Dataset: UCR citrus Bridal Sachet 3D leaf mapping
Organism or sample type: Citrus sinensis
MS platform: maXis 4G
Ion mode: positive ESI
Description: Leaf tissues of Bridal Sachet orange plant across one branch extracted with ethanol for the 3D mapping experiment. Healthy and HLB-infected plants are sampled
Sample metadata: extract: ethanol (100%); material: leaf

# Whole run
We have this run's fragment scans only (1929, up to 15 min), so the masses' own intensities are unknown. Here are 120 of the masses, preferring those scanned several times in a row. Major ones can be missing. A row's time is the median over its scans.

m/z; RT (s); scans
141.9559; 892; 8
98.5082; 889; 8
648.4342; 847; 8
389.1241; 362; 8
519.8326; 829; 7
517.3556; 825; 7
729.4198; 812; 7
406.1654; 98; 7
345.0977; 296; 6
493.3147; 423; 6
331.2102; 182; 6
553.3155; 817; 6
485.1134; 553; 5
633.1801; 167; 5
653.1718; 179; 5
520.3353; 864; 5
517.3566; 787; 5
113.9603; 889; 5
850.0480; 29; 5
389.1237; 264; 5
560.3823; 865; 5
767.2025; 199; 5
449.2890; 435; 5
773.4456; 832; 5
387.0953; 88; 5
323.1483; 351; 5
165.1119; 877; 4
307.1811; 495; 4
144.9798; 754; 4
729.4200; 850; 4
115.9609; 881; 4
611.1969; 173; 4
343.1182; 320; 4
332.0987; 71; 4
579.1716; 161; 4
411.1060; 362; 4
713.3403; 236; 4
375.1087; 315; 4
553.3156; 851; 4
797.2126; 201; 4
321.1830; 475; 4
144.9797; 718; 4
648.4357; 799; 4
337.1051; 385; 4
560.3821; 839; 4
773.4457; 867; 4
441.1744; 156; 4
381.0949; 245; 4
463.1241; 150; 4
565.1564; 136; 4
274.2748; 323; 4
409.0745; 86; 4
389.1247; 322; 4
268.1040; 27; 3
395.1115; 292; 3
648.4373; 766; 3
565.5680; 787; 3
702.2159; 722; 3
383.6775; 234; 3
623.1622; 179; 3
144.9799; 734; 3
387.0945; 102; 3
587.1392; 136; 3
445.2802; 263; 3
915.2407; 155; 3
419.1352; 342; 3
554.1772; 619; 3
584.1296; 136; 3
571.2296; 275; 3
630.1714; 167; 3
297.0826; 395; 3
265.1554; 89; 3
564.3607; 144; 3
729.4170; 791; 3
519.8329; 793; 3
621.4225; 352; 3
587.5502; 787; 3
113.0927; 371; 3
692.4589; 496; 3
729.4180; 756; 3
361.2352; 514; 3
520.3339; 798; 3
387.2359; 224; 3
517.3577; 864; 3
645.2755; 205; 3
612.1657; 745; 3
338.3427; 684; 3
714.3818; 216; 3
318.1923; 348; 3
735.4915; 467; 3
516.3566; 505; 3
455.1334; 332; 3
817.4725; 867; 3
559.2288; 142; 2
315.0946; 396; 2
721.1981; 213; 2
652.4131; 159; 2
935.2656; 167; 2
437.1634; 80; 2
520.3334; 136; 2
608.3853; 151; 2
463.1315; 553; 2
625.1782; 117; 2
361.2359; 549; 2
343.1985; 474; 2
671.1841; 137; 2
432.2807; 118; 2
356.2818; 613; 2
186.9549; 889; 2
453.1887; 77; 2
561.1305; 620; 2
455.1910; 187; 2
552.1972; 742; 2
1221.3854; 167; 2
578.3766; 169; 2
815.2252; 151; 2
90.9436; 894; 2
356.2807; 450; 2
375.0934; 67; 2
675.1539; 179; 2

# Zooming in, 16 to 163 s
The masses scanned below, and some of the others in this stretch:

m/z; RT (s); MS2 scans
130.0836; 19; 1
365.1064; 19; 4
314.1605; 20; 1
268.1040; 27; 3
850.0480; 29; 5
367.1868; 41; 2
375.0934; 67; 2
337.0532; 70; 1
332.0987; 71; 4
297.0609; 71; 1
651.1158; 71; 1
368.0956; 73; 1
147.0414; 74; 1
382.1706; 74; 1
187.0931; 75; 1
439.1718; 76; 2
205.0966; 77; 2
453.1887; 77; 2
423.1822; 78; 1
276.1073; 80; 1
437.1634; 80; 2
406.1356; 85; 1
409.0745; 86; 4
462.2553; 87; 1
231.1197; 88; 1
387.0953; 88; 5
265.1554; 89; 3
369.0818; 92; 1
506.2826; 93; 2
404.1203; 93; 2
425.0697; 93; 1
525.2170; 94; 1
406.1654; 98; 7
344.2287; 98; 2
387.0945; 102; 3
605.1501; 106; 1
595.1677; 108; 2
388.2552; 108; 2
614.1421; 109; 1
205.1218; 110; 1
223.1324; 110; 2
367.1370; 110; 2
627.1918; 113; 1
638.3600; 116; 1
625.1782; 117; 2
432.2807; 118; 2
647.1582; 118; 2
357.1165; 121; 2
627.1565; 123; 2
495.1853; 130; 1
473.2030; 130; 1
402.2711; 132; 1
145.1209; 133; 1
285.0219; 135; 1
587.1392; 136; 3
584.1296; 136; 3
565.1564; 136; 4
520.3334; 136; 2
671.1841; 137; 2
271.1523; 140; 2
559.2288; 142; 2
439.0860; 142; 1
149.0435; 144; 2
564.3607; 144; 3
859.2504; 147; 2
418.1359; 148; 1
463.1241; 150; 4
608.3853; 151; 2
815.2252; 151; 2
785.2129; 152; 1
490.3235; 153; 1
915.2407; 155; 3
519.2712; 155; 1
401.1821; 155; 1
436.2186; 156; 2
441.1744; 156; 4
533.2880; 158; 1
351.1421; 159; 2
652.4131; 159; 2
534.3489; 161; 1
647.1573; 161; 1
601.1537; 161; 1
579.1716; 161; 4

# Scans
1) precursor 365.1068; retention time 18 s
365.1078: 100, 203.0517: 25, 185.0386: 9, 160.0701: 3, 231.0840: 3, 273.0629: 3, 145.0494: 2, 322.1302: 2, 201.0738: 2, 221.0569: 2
Best ion formula, uncertain: C12H22NaO11+. Confidence 0.86.
Fragment ions:
145.0494 = C6H9O4+
203.0517 = C6H12NaO6+
365.1078 = C12H22NaO11+ precursor

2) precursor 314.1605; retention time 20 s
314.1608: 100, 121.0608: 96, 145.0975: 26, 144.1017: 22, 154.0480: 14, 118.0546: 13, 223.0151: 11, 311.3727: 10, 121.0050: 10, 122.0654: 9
Ion formula C15H24NO6+; adduct and structure open. This scan alone may not settle the call. Much of the strong signal is not assigned to this ion.

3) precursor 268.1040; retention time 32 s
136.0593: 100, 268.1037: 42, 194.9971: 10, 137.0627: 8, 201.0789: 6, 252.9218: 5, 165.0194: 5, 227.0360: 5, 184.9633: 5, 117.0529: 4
[M+H]+ of C10H13N5O4, probably Adenosine, Nc1ncnc2c1ncn2C1OC(CO)C(O)C1O. Confidence 0.70. Class: Purine nucleosides. This scan alone may not settle the call.
Chance of each structure for C10H13N5O4 [M+H]+:
Adenosine, Nc1ncnc2c1ncn2C1OC(CO)C(O)C1O: 70%
Nc1nncc2c1ncn2C1(O)C(O)COC1CO: 3%
something else: 27%
Fragment ions:
136.0593 = C4H10NO4+
268.1037 = C10H14N5O4+ precursor

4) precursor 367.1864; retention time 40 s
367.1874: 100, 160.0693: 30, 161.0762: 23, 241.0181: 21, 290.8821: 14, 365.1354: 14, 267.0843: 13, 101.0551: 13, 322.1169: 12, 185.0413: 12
Ion formula C18H27N2O6+; adduct and structure open. This scan alone may not settle the call.

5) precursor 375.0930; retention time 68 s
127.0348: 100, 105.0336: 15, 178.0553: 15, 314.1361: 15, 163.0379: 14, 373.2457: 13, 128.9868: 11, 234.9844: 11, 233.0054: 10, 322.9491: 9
Best ion formula, uncertain: C15H19O11+. This scan alone may not settle the call. Much of the strong signal is not assigned to this ion.

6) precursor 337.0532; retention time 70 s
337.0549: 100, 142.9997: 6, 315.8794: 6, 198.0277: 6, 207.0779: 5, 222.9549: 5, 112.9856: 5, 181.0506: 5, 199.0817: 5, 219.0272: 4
Ion formula C13H14NaO9+; adduct and structure open. This ion alone may not settle the call.

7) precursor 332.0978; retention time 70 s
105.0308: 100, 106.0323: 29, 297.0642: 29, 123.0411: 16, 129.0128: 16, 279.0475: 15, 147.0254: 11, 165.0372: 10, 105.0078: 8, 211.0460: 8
Ion formula C13H18NO9+; adduct and structure open. This scan alone may not settle the call. Much of the strong signal is not assigned to this ion.

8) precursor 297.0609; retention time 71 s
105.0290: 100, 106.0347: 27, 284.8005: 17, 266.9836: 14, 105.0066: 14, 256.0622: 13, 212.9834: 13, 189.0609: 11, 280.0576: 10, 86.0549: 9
Best ion formula, uncertain: C13H13O8+. This scan alone may not settle the call. Much of the strong signal is not assigned to this ion.

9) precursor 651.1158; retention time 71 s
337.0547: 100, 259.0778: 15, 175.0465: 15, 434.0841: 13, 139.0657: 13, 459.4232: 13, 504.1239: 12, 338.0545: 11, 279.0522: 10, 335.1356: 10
Best ion formula, uncertain: C26H28NaO18+. This scan alone may not settle the call. Confidence 0.73.
Fragment ions:
335.1356 = C14H23O9+

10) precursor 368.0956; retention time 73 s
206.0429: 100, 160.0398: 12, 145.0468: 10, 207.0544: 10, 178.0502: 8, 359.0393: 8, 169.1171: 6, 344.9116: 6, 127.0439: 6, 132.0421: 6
Best ion formula, uncertain: C16H18NO9+. This scan alone may not settle the call. Confidence 0.84.
Fragment ions:
160.0398 = C9H6NO2+
178.0502 = C9H8NO3+
206.0429 = C10H8NO4+

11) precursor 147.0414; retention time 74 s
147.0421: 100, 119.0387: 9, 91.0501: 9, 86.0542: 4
Best ion formula, uncertain: C7H8NaO2+.

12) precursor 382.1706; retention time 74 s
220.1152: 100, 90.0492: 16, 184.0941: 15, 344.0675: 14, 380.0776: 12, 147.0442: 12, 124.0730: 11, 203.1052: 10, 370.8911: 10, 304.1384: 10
[M+H]+ of C15H27NO10; a weak lead is CC(C)(COC1OC(CO)C(O)C(O)C1O)C(O)C(=O)NCCC(=O)O or something close to it. Confidence 0.52. Class: Fatty Acyls. This scan alone may not settle the call.
Chance of each structure for C15H27NO10 [M+H]+:
CC(C)(COC1OC(CO)C(O)C(O)C1O)C(O)C(=O)NCCC(=O)O: 21%
something else: 79%
Fragment ions:
147.0442 = C9H7O2+
203.1052 = C13H15O2+
220.1152 = C9H18NO5+
304.1384 = C13H22NO7+ (C2H6O3 lost)

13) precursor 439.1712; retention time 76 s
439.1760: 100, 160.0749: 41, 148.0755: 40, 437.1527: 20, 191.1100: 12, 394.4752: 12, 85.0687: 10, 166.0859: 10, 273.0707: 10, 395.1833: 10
Neutral losses: CO2 to 395.1833. Candidate ion formulas, none certain: C21H31N2O4S2+, score 0.20.

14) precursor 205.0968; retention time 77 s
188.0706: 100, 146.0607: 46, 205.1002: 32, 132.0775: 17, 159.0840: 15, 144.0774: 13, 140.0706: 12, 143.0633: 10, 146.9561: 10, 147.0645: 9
[M+H]+ of C11H12N2O2, probably Tryptophan, NC(Cc1c[nH]c2ccccc12)C(=O)O. Confidence 0.87. Class: Indoles and derivatives. This scan alone may not settle the call.
Chance of each structure for C11H12N2O2 [M+H]+:
Tryptophan, NC(Cc1c[nH]c2ccccc12)C(=O)O: 87%
something else: 13%
Fragment ions:
140.0706 = C7H10NO2+ (C4H3N lost)
146.0607 = C9H8NO+ (C2H5NO lost)
188.0706 = C11H10NO2+ (NH3 lost)

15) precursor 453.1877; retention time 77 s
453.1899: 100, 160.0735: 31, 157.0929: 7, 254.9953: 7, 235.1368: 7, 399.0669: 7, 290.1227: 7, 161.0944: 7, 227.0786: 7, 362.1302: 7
Likely formula C21H28N2O9 ([M+H]+, ion C21H29N2O9+). This scan alone may not settle the call. Confidence 0.90.
Chance of each structure for C21H28N2O9 [M+H]+:
CN(C)CCc1c[nH]c2ccc(OC3OC(COC(=O)CC(=O)O)C(O)C(O)C3O)cc12 (in silico): 10%
CN(C)CCc1c[nH]c2cccc(OC3OC(COC(=O)CC(=O)O)C(O)C(O)C3O)c12 (in silico): 5%
something else: 85%
Fragment ions:
160.0735 = C10H10NO+
161.0944 = C11H13O+
290.1227 = C12H20NO7+
453.1899 = C21H29N2O9+ precursor

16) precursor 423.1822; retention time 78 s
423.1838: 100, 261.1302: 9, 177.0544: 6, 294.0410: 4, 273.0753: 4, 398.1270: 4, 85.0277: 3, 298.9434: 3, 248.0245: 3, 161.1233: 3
Ion formula C16H32NaO11+; adduct and structure open. This ion alone may not settle the call.

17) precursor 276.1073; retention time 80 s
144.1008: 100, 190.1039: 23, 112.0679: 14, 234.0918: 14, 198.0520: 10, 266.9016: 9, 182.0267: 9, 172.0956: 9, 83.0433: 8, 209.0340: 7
Best ion formula, uncertain: C11H18NO7+. Confidence 0.83.
Fragment ions:
144.1008 = C7H14NO2+
172.0956 = C8H14NO3+

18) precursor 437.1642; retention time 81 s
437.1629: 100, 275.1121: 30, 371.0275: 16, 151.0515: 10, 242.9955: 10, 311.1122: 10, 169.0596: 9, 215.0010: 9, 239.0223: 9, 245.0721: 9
Ion formula C16H30NaO12+; adduct and structure open. This ion alone may not settle the call.

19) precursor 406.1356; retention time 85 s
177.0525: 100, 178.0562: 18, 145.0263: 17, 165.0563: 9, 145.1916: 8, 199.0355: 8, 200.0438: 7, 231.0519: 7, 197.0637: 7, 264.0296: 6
Not annotated.

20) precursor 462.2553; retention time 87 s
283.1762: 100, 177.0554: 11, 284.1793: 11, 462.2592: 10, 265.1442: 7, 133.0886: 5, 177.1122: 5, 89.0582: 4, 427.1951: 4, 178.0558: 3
Ion formula C18H40NO12+; adduct and structure open. Confidence 0.97. Class: Organooxygen compounds. This scan alone may not settle the call.
Fragment ions:
89.0582 = C4H9O2+
177.0554 = C10H9O3+
177.1122 = C8H17O4+

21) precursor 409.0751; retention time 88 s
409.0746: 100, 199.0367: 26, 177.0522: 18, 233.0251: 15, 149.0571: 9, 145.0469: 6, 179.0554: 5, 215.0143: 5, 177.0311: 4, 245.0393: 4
[M+Na]+ of C16H18O11, probably O-Feruloylgalactaric acid, COc1cc(C=CC(=O)OC(C(=O)O)C(O)C(O)C(O)C(=O)O)ccc1O. Confidence 0.80. Class: Organooxygen compounds. This scan alone may not settle the call.
Chance of each structure for C16H18O11 [M+Na]+:
O-Feruloylgalactaric acid, COc1cc(C=CC(=O)OC(C(=O)O)C(O)C(O)C(O)C(=O)O)ccc1O: 80%
something else: 20%
Fragment ions:
145.0469 = C4H10NaO4+
149.0571 = C7H10NaO2+
177.0311 = C11H6NaO+
215.0143 = C6H8NaO7+
233.0251 = C6H10NaO8+
245.0393 = C11H10NaO5+
409.0746 = C16H18NaO11+ precursor

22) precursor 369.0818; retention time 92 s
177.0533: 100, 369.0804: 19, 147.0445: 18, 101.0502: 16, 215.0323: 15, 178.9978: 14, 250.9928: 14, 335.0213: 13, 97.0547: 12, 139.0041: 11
Likely formula C16H16O10 ([M+H]+, ion C16H17O10+). This scan alone may not settle the call. Confidence 0.71.
Fragment ions:
147.0445 = C9H7O2+
177.0533 = C10H9O3+
215.0323 = C12H7O4+
369.0804 = C16H17O10+ precursor

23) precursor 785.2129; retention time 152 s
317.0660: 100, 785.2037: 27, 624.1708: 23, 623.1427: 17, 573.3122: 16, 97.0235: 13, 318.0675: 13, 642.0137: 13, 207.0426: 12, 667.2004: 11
Best ion formula, uncertain: C34H41O21+. Confidence 0.63.
Fragment ions:
317.0660 = C16H13O7+
785.2037 = C34H41O21+ precursor

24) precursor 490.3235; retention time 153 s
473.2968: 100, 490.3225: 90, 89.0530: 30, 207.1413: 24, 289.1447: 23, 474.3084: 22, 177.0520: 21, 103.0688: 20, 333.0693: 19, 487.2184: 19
Ion formula C21H48NO11+; adduct and structure open. This scan alone may not settle the call. Much of the strong signal is not assigned to this ion.

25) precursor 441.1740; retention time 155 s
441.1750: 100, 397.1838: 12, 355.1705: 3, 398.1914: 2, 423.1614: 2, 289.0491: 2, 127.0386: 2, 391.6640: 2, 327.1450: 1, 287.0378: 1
Best ion formula, uncertain: C19H30NaO10+. Confidence 0.57.
Fragment ions:
127.0386 = C6H7O3+
289.0491 = C9H14NaO9+
327.1450 = C16H23O7+
355.1705 = C16H28NaO7+ (C3H2O3 lost)
397.1838 = C18H30NaO8+ (CO2 lost)
423.1614 = C19H28NaO9+ (H2O lost)
441.1750 = C19H30NaO10+ precursor

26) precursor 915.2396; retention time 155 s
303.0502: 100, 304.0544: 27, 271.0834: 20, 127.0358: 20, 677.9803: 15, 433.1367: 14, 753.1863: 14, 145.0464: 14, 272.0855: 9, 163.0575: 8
Likely formula C39H46O25 ([M+H]+, ion C39H47O25+). Confidence 0.85.
Fragment ions:
303.0502 = C15H11O7+
753.1863 = C33H37O20+

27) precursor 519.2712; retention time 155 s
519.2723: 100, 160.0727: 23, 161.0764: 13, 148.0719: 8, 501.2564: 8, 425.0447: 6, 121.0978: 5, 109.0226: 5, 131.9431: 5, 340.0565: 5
Likely formula C27H38N2O8 ([M+H]+, ion C27H39N2O8+). This scan alone may not settle the call. Confidence 0.72.
Fragment ions:
121.0978 = C4H13N2O2+
501.2564 = C27H37N2O7+ (H2O lost)
519.2723 = C27H39N2O8+ precursor

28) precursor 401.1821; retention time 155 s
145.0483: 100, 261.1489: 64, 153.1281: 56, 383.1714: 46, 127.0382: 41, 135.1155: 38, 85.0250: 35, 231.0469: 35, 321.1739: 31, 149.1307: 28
Best ion formula, uncertain: C19H29O9+. Confidence 0.58.
Fragment ions:
127.0382 = C6H7O3+
135.1155 = C10H15+
145.0483 = C6H9O4+
149.1307 = C11H17+
153.1281 = C10H17O+
231.0469 = C9H11O7+
261.1489 = C16H21O3+
383.1714 = C19H27O8+ (H2O lost)

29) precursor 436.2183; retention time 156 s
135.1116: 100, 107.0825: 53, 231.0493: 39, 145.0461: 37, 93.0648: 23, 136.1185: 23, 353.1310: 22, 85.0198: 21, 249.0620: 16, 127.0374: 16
Ion formula C19H34NO10+; adduct and structure open. This scan alone may not settle the call. Much of the strong signal is not assigned to this ion.

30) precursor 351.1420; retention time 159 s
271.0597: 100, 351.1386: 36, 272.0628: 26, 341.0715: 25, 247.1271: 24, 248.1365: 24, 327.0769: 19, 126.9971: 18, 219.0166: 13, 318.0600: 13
Best ion formula, uncertain: C16H24NaO7+. This scan alone may not settle the call.

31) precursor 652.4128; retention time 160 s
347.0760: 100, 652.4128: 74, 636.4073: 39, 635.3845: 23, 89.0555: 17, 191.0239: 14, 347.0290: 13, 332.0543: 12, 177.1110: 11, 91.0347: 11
Best ion formula, uncertain: C28H62NO15+. This scan alone may not settle the call.

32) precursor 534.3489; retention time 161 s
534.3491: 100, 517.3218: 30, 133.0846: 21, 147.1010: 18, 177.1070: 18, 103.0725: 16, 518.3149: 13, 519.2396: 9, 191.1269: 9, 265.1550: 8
Best ion formula, uncertain: C23H52NO12+. This scan alone may not settle the call.

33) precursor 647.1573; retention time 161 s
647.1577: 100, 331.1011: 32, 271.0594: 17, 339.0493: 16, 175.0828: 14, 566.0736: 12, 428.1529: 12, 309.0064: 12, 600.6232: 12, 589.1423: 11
Best ion formula, uncertain: C28H32NaO16+. Confidence 0.83. Class: Flavonoids.
Chance of each structure for C28H32O16 [M+Na]+:
COc1cc(-c2oc3cc(OC4OC(COC5OC(C)C(O)C(O)C5O)C(O)C(O)C4O)cc(O)c3c(=O)c2O)ccc1O: 9%
Isorhamnetin 3-O-neohesperidoside, COc1cc(-c2oc3cc(O)cc(O)c3c(=O)c2OC2OC(CO)C(O)C(O)C2OC2OC(C)C(O)C(O)C2O)ccc1O: 5%
COc1ccc(-c2oc3cc(OC4OC(CO)C(O)C(O)C4OC4OC(C)C(O)C(O)C4O)cc(O)c3c(=O)c2O)cc1O: 4%
7-O-Methylrutin, COc1cc(O)c2c(=O)c(OC3OC(COC4OC(C)C(O)C(O)C4O)C(O)C(O)C3O)c(-c3ccc(O)c(O)c3)oc2c1: 3%
Tamarixetin 3-robinobioside, COc1ccc(-c2oc3cc(O)cc(O)c3c(=O)c2OC2OC(COC3OC(C)C(O)C(O)C3O)C(O)C(O)C2O)cc1O: 3%
something else: 76%
Fragment ions:
271.0594 = C15H11O5+
647.1577 = C28H32NaO16+ precursor

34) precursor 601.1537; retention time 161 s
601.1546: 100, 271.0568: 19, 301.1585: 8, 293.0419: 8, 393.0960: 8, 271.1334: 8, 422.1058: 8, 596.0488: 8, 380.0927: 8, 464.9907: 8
Best ion formula, uncertain: C27H30NaO14+. Confidence 0.73.
Fragment ions:
271.1334 = C17H19O3+
601.1546 = C27H30NaO14+ precursor

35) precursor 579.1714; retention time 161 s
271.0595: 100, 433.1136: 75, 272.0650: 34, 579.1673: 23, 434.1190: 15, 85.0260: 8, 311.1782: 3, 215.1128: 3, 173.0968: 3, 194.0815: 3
[M+H]+ of C27H30O14; a weak lead is Isorhoifolin, CC1OC(OCC2OC(Oc3cc(O)c4c(=O)cc(-c5ccc(O)cc5)oc4c3)C(O)C(O)C2O)C(O)C(O)C1O or something close to it. Confidence 0.66.
Fragment ions:
271.0595 = C15H11O5+
433.1136 = C21H21O10+
579.1673 = C27H31O14+ precursor

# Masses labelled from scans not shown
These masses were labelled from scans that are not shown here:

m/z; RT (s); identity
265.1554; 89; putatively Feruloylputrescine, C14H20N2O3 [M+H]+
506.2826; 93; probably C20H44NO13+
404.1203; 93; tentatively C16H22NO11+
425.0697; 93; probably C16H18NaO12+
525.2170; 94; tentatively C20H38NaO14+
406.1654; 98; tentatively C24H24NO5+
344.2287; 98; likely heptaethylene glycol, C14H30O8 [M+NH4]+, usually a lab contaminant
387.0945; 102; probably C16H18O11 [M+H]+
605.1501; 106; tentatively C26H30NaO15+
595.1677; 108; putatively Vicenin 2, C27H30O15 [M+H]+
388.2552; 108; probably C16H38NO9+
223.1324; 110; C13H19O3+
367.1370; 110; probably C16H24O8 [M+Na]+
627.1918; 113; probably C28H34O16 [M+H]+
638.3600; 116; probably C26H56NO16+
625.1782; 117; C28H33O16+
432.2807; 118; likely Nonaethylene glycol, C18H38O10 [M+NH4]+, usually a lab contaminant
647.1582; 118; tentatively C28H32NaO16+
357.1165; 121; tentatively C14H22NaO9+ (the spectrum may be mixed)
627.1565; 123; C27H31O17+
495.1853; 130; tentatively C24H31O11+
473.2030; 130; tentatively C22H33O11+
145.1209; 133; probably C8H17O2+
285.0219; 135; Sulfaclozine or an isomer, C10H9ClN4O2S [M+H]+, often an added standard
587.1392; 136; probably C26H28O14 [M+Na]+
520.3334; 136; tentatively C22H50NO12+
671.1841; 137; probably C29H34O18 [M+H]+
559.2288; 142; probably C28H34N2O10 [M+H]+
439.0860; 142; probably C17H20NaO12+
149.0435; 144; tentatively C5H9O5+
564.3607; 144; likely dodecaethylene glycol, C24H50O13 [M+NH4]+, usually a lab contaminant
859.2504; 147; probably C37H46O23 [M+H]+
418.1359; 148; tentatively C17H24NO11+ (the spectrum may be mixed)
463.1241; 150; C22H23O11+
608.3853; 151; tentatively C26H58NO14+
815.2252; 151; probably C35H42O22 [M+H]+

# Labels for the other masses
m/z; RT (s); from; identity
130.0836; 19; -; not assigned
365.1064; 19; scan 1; tentatively C12H22NaO11+
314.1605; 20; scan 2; probably C15H24NO6+ (the spectrum may be mixed)
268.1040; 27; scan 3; likely Adenosine, C10H13N5O4 [M+H]+
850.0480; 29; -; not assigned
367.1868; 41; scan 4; probably C18H27N2O6+
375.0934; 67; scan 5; tentatively C15H19O11+ (the spectrum may be mixed)
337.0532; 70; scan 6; probably C13H14NaO9+
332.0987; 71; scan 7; probably C13H18NO9+ (the spectrum may be mixed)
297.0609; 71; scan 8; tentatively C13H13O8+ (the spectrum may be mixed)
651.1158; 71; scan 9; tentatively C26H28NaO18+
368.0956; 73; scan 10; tentatively C16H18NO9+
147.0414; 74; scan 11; tentatively C7H8NaO2+
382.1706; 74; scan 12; tentatively CC(C)(COC1OC(CO)C(O)C(O)C1O)C(O)C(=O)NCCC(=O)O or an isomer, C15H27NO10 [M+H]+
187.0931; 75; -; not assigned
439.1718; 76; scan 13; not assigned
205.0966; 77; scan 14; likely Tryptophan, C11H12N2O2 [M+H]+
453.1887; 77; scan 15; probably C21H28N2O9 [M+H]+
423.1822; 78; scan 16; probably C16H32NaO11+
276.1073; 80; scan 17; tentatively C11H18NO7+
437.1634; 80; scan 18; probably C16H30NaO12+
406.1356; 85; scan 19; not assigned
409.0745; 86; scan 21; likely O-Feruloylgalactaric acid, C16H18O11 [M+Na]+
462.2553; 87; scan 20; probably C18H40NO12+
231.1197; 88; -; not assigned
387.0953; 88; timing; probably [M+H]+ of the molecule that gives 409.0745 (likely O-Feruloylgalactaric acid)
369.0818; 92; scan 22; probably C16H16O10 [M+H]+
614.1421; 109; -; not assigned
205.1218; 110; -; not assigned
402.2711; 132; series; probably an ethoxylated polymer, in a series 44.026 Da apart in neutral mass
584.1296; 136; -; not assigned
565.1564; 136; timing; probably [M+H]+ of the molecule that gives 587.1392 (C26H28O14)
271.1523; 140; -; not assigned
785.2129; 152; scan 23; tentatively C34H41O21+
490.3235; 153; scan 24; probably C21H48NO11+ (the spectrum may be mixed), in a PEG-type series, so probably a contaminant
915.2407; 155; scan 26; probably C39H46O25 [M+H]+
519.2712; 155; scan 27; probably C27H38N2O8 [M+H]+
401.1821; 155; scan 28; tentatively C19H29O9+
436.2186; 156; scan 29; probably C19H34NO10+ (the spectrum may be mixed)
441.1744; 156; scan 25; tentatively C19H30NaO10+
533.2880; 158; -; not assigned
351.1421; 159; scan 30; tentatively C16H24NaO7+
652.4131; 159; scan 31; tentatively C28H62NO15+
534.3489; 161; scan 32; tentatively C23H52NO12+, in a PEG-type series, so probably a contaminant
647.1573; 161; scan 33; tentatively C28H32NaO16+
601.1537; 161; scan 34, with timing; probably [M+Na]+ of the molecule that gives 579.1716 (tentatively Isorhoifolin or an isomer)
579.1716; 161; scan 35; tentatively Isorhoifolin or an isomer, C27H30O14 [M+H]+

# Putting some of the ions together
- At 86 s, 2 masses probably come from one molecule, likely O-Feruloylgalactaric acid (C16H18O11): 409.0745 [M+Na]+ and 387.0953 [M+H]+.
- At 136 s, 2 masses probably come from one molecule, C26H28O14: 587.1392 [M+Na]+ and 565.1564 [M+H]+.
- At 161 s, 2 masses probably come from one molecule, tentatively Isorhoifolin or an isomer (C27H30O14): 579.1716 [M+H]+ and 601.1537 [M+Na]+.